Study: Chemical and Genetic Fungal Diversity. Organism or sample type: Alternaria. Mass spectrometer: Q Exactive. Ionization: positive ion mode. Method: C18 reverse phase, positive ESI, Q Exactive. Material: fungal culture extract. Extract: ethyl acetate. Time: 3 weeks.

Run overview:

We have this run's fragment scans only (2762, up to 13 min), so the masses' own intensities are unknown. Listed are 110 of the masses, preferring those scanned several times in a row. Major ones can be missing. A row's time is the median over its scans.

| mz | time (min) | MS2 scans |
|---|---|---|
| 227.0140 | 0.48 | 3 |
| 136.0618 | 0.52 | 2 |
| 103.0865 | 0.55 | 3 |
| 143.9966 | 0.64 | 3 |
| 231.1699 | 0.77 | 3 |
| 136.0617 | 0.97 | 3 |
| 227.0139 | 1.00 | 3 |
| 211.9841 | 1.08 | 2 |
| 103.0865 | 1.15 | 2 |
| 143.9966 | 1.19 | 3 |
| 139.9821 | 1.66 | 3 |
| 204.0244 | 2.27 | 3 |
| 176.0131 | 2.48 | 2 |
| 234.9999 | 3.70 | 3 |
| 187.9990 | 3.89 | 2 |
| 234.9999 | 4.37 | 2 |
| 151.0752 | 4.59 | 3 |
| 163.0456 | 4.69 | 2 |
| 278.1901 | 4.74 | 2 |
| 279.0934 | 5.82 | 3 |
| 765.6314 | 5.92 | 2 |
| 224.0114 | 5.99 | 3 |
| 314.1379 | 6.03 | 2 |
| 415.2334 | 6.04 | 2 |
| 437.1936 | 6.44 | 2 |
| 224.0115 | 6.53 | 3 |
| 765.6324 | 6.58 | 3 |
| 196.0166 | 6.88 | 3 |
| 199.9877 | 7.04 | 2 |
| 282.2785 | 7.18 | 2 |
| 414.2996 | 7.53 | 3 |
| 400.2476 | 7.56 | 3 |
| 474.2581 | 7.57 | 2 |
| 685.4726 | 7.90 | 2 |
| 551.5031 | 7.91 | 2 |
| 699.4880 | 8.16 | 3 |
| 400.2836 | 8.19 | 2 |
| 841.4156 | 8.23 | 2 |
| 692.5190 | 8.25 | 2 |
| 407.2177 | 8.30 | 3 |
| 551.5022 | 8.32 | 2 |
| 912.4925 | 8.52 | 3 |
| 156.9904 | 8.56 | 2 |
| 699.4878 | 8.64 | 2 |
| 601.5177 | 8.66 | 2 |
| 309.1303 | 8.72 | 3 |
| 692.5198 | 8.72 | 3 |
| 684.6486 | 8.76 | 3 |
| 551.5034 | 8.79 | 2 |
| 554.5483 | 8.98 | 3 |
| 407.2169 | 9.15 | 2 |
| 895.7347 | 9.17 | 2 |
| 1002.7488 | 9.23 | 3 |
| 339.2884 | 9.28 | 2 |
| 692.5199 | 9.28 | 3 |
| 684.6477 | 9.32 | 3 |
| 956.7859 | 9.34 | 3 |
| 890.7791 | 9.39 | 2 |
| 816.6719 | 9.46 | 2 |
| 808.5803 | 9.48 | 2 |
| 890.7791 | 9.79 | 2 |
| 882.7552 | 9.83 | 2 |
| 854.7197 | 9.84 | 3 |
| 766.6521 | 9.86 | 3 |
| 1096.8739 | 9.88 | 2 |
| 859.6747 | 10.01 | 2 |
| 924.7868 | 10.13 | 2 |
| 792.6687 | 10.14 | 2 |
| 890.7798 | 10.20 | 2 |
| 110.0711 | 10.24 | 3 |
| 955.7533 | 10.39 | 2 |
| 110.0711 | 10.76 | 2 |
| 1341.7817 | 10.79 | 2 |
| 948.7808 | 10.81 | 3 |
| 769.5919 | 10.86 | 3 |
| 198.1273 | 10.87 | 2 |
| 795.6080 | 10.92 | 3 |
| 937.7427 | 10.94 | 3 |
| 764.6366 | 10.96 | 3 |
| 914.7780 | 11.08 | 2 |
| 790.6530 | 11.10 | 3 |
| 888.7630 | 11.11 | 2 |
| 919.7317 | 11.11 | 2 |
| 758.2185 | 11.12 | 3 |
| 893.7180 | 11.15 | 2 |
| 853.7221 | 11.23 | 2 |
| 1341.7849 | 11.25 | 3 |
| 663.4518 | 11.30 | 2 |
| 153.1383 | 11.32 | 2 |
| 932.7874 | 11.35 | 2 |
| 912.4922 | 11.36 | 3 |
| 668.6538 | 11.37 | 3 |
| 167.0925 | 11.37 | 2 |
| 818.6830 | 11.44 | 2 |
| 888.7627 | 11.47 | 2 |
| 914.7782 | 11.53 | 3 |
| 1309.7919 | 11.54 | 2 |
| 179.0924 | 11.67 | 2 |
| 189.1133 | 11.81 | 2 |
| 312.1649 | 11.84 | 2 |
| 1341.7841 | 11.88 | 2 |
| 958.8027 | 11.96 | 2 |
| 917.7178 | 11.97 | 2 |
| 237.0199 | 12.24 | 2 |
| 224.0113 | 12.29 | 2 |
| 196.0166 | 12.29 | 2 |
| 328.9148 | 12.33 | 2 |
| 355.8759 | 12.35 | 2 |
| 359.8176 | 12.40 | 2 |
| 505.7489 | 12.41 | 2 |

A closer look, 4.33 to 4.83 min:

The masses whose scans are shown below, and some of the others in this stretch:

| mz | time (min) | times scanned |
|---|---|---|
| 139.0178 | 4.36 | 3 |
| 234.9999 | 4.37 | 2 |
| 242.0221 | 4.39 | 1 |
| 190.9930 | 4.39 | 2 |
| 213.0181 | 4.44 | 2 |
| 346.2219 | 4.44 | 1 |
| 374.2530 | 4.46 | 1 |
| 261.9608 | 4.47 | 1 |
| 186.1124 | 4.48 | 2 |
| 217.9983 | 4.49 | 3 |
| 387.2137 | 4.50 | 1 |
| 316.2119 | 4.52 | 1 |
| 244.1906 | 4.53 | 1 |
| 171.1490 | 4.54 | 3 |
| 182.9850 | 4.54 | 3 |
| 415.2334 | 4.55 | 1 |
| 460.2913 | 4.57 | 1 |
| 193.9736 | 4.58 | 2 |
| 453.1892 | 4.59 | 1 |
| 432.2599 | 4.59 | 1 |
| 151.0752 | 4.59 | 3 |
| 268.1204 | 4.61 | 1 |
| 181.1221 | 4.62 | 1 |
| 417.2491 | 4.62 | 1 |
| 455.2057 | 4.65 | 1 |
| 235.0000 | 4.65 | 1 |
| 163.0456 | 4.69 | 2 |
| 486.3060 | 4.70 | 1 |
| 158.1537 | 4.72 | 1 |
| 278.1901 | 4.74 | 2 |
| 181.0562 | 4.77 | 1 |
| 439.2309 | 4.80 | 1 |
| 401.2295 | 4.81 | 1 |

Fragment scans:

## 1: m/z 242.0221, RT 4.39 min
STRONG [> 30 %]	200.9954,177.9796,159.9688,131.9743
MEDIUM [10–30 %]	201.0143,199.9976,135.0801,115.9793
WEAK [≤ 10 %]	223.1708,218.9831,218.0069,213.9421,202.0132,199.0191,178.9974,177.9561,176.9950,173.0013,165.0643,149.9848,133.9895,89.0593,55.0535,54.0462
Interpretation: Reads as inorganic or metal-containing ion. Estimated probability 0.80.

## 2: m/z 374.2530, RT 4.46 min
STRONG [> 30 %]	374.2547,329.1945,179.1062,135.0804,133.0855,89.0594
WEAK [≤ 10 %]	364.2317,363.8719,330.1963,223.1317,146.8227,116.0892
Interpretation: Neutral losses: C2H7N to 329.1945. Best ion formula, uncertain: C19H36NO6+. Estimated probability 0.66.
Ranked candidates for C19H32O6 [M+NH4]+: CCOCCOCCOCCOCCOCCOc1ccc(C)cc1 (in silico) (13%); something else (87%)

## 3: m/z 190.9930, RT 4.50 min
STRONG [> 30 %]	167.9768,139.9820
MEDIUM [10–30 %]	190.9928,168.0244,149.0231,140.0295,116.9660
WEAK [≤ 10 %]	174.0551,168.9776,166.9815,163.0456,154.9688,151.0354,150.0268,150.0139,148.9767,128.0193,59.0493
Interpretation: Reads as inorganic or metal-containing ion. Estimated probability 0.80.

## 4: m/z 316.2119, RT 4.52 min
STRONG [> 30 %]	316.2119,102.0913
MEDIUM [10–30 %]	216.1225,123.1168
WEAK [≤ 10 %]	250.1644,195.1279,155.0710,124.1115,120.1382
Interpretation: Tentatively COC(=O)CCC(=O)OCCN1C(C)(C)CC(O)CC1(C)C (C16H29NO5, [M+H]+). Estimated probability 0.56.
Ranked candidates for C16H29NO5 [M+H]+: COC(=O)CCC(=O)OCCN1C(C)(C)CC(O)CC1(C)C (56%); C=C(CC(=O)OC)OOCCN1C(C)(C)CC(O)CC1(C)C (7%); COC(=O)CCC(=O)OCCN1C(C)(C)CCC(O)C1(C)C (5%); something else (32%)

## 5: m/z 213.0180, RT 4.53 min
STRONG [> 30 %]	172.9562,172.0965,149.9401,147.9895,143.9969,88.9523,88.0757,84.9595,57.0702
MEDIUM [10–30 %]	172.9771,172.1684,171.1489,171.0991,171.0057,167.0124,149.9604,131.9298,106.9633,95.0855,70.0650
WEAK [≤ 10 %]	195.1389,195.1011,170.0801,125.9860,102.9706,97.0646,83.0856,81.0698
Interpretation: Neutral losses: CH2O2 to 167.0124. Fragments with one fitting formula: 57.0702 C4H9+. No confident formula. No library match.

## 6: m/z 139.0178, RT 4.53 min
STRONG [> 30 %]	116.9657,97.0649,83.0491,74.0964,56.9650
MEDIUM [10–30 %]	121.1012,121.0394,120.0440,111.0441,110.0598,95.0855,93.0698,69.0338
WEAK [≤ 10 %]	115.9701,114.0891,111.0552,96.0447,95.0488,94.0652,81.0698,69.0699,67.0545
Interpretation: Probably not a sample metabolite as such: calcium adduct ion, CaC4H7N2O+. This scan alone may not settle the call. Estimated probability 0.77.

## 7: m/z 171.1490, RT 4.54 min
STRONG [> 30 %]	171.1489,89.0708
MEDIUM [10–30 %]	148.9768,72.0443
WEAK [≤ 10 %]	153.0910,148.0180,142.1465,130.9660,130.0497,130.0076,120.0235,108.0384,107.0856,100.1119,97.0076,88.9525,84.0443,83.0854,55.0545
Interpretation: Tentatively 3-Cyclohexyl-1,1-dimethylurea, CN(C)C(=O)NC1CCCCC1 (C9H18N2O, [M+H]+). Estimated probability 0.62.
Ranked candidates for C9H18N2O [M+H]+: 3-Cyclohexyl-1,1-dimethylurea, CN(C)C(=O)NC1CCCCC1 (62%); something else (38%)

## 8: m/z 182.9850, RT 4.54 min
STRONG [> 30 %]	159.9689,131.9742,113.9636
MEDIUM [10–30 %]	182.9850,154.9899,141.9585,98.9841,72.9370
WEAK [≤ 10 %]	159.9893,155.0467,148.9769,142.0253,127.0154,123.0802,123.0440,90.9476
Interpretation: Reads as inorganic or metal-containing ion. Estimated probability 0.80.

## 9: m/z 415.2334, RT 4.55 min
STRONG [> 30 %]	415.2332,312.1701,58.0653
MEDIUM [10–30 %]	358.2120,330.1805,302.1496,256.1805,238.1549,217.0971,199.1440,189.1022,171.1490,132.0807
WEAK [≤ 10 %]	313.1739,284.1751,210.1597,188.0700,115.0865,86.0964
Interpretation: [M+H]+, C22H30N4O4, CC(C)CC1NC(=O)C(C)N(C)C(=O)CNC(=O)C(=Cc2ccccc2)N(C)C1=O, Tentoxin [level 2] A positional isomer or stereoisomer could give the same spectrum. Belongs to Carboxylic acids and derivatives.

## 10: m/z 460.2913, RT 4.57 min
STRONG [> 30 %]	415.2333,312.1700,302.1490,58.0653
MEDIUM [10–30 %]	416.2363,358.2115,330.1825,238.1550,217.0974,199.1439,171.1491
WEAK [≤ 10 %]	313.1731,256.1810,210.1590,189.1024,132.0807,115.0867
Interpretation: Neutral losses: C2H7N to 415.2333. Fragments with one fitting formula: 171.1491 C9H19N2O+, 115.0867 C5H11N2O+, 58.0653 C3H8N+. Formula candidates: C24H38N5O4+, score 0.09. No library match.

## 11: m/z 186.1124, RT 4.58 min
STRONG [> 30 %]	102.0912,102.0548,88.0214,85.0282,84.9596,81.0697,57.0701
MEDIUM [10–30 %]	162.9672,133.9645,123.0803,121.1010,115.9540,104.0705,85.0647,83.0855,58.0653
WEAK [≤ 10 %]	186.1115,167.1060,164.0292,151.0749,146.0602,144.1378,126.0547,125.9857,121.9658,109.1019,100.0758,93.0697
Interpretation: Neutral losses: C5H7NO3 to 57.0701. Best ion formula, uncertain: C9H16NO3+. Estimated probability 0.81.

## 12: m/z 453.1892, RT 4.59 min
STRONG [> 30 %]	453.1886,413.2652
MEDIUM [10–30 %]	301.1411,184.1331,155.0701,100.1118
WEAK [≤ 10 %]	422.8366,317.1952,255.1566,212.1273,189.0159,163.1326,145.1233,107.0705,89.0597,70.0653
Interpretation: Comes out with scan 9, and the two masses fit one molecule, C22H30N4O4, as [M+H]+ there and [M+K]+ here. Without that clue: Best ion formula, uncertain: C26H29O7+. This scan alone may not settle the call.

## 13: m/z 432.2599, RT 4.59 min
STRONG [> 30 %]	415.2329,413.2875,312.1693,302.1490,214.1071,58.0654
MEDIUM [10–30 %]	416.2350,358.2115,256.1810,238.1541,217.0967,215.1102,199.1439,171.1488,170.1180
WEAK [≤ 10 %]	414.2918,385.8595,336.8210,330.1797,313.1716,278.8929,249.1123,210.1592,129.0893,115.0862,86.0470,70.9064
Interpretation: Elutes with scan 9, and together they fit one molecule, C22H30N4O4, as [M+H]+ there and [M+NH4]+ here. Neutral losses: NH3 to 415.2329. Likely Tentoxin, CC(C)CC1NC(=O)C(C)N(C)C(=O)CNC(=O)C(=Cc2ccccc2)N(C)C1=O or a close isomer (C22H30N4O4, [M+NH4]+). Estimated probability 0.89. Likely class: Carboxylic acids and derivatives.
Ranked candidates for C22H30N4O4 [M+NH4]+: Tentoxin, CC(C)CC1NC(=O)C(C)N(C)C(=O)CNC(=O)C(=Cc2ccccc2)N(C)C1=O (25%); something else (75%)

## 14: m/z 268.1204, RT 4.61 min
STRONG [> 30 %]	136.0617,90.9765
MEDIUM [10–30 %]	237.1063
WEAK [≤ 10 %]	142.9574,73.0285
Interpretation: Fragments with one fitting formula: 136.0617 C5H6N5+, 73.0285 C3H5O2+. No confident formula. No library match.

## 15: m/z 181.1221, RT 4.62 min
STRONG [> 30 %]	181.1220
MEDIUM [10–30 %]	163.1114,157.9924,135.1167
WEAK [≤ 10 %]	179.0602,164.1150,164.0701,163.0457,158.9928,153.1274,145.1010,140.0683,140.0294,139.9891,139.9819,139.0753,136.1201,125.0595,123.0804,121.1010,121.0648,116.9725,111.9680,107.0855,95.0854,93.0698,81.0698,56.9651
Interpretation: Neutral losses: H2O to 163.1114, 2 H2O to 145.1010, CH2O2 to 135.1167, C2H4O2 to 121.1010. Composition C11H17O2+; not identified further. Estimated probability 1.00.

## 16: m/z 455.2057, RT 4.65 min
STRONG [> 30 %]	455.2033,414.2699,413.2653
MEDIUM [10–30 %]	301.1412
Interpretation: Composition C26H31O7+; not identified further. This scan alone may not settle the call. Some main peaks are unassigned, so the spectrum may be mixed.

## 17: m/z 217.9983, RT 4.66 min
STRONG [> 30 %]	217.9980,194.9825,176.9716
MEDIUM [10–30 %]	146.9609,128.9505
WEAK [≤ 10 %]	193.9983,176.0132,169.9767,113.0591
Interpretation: Reads as inorganic or metal-containing ion. Estimated probability 0.80.

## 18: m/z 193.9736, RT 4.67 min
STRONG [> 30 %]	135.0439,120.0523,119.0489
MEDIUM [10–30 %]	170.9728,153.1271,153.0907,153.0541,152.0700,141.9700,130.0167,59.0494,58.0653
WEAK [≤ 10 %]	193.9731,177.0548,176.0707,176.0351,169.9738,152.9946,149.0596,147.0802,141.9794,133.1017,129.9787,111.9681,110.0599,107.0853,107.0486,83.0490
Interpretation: No confident formula. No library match.

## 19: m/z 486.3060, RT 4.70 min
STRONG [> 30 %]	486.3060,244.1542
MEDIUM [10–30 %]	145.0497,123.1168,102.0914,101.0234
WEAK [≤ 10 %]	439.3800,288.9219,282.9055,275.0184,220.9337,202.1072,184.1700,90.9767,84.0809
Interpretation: Best ion formula, uncertain: C25H44NO8+. Estimated probability 0.73.
Ranked candidates for C25H43NO8 [M+H]+: CC(C)OC(=O)CCC(=O)OCCN1C(C)(C)CC(OC(=O)CCC(=O)OC(C)C)CC1(C)C (in silico) (11%); something else (89%)

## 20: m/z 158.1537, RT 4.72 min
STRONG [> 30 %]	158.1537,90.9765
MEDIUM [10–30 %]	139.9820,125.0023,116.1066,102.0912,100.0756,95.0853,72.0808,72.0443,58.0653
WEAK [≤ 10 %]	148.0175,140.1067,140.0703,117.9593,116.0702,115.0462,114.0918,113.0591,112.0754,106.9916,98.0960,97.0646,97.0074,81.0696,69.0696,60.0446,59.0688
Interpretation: Neutral losses: C3H6 to 116.1066, C4H8 to 102.0912. Best ion formula, uncertain: C9H20NO+. Estimated probability 0.88.

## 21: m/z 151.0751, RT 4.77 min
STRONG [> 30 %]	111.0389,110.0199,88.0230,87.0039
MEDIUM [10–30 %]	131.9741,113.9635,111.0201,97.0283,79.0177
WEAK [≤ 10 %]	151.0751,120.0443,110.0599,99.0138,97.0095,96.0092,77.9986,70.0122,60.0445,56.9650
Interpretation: Best ion formula, uncertain: C9H11O2+. This scan alone may not settle the call. Some main peaks are unassigned, so the spectrum may be mixed.

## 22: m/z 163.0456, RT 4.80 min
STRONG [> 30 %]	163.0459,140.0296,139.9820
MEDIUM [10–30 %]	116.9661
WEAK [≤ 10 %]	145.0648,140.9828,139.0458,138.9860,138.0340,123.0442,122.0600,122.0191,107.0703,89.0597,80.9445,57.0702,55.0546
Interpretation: Fragments with one fitting formula: 89.0597 C4H9O2+. No confident formula. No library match.

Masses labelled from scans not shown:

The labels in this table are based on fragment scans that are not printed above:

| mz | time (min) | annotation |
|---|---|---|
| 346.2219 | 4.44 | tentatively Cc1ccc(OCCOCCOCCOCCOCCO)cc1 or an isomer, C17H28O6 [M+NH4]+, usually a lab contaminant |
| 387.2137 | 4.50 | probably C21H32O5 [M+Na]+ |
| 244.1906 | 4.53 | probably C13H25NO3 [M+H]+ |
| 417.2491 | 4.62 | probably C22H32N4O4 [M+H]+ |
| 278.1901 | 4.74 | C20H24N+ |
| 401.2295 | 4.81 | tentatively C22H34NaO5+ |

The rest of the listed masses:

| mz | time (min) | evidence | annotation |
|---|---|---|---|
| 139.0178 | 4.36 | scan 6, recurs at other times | probably a calcium adduct ion (perhaps background, or a peak's tail) |
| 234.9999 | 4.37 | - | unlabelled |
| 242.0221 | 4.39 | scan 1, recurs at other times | probably an inorganic or metal-containing ion (perhaps background, or a peak's tail) |
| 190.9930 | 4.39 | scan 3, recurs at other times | probably an inorganic or metal-containing ion (perhaps background, or a peak's tail) |
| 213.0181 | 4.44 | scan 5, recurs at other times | unlabelled (perhaps background, or a peak's tail) |
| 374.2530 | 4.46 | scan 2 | tentatively C19H36NO6+ |
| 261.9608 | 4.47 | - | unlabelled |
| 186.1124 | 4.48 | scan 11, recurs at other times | tentatively C9H16NO3+ (perhaps background, or a peak's tail) |
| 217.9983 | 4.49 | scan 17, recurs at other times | probably an inorganic or metal-containing ion (perhaps background, or a peak's tail) |
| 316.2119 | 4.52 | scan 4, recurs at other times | tentatively COC(=O)CCC(=O)OCCN1C(C)(C)CC(O)CC1(C)C, C16H29NO5 [M+H]+, usually a lab contaminant (perhaps background, or a peak's tail) |
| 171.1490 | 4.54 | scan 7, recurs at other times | tentatively 3-Cyclohexyl-1,1-dimethylurea, C9H18N2O [M+H]+ (perhaps background, or a peak's tail) |
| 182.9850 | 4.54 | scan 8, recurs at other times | probably an inorganic or metal-containing ion (perhaps background, or a peak's tail) |
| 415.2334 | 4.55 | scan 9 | putatively Tentoxin or an isomer, C22H30N4O4 [M+H]+ |
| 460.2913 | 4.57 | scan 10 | unlabelled |
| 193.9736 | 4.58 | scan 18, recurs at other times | unlabelled (perhaps background, or a peak's tail) |
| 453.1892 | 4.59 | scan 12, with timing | tentatively C26H29O7+, though it may just be [M+K]+ of the molecule that gives 415.2334 (putatively Tentoxin or an isomer) |
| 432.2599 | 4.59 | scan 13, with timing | probably [M+NH4]+ of the molecule that gives 415.2334 (putatively Tentoxin or an isomer) |
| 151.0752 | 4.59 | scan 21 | tentatively C9H11O2+ (the spectrum may be mixed) |
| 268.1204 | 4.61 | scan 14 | unlabelled |
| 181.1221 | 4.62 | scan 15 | C11H17O2+ |
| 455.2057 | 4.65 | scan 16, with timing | probably C26H31O7+ (the spectrum may be mixed), though it may just be [M+K]+ of the molecule that gives 417.2491 (C22H32N4O4) |
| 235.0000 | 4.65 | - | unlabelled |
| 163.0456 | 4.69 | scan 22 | unlabelled |
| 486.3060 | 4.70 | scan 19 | tentatively C25H44NO8+ |
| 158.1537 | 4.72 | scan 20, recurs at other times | tentatively C9H20NO+ (perhaps background, or a peak's tail) |
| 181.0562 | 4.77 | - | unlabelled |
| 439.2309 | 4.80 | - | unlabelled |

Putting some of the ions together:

- At 4.55 min, 2 masses probably come from one molecule, putatively Tentoxin or an isomer (C22H30N4O4): 415.2334 [M+H]+ and 432.2599 [M+NH4]+.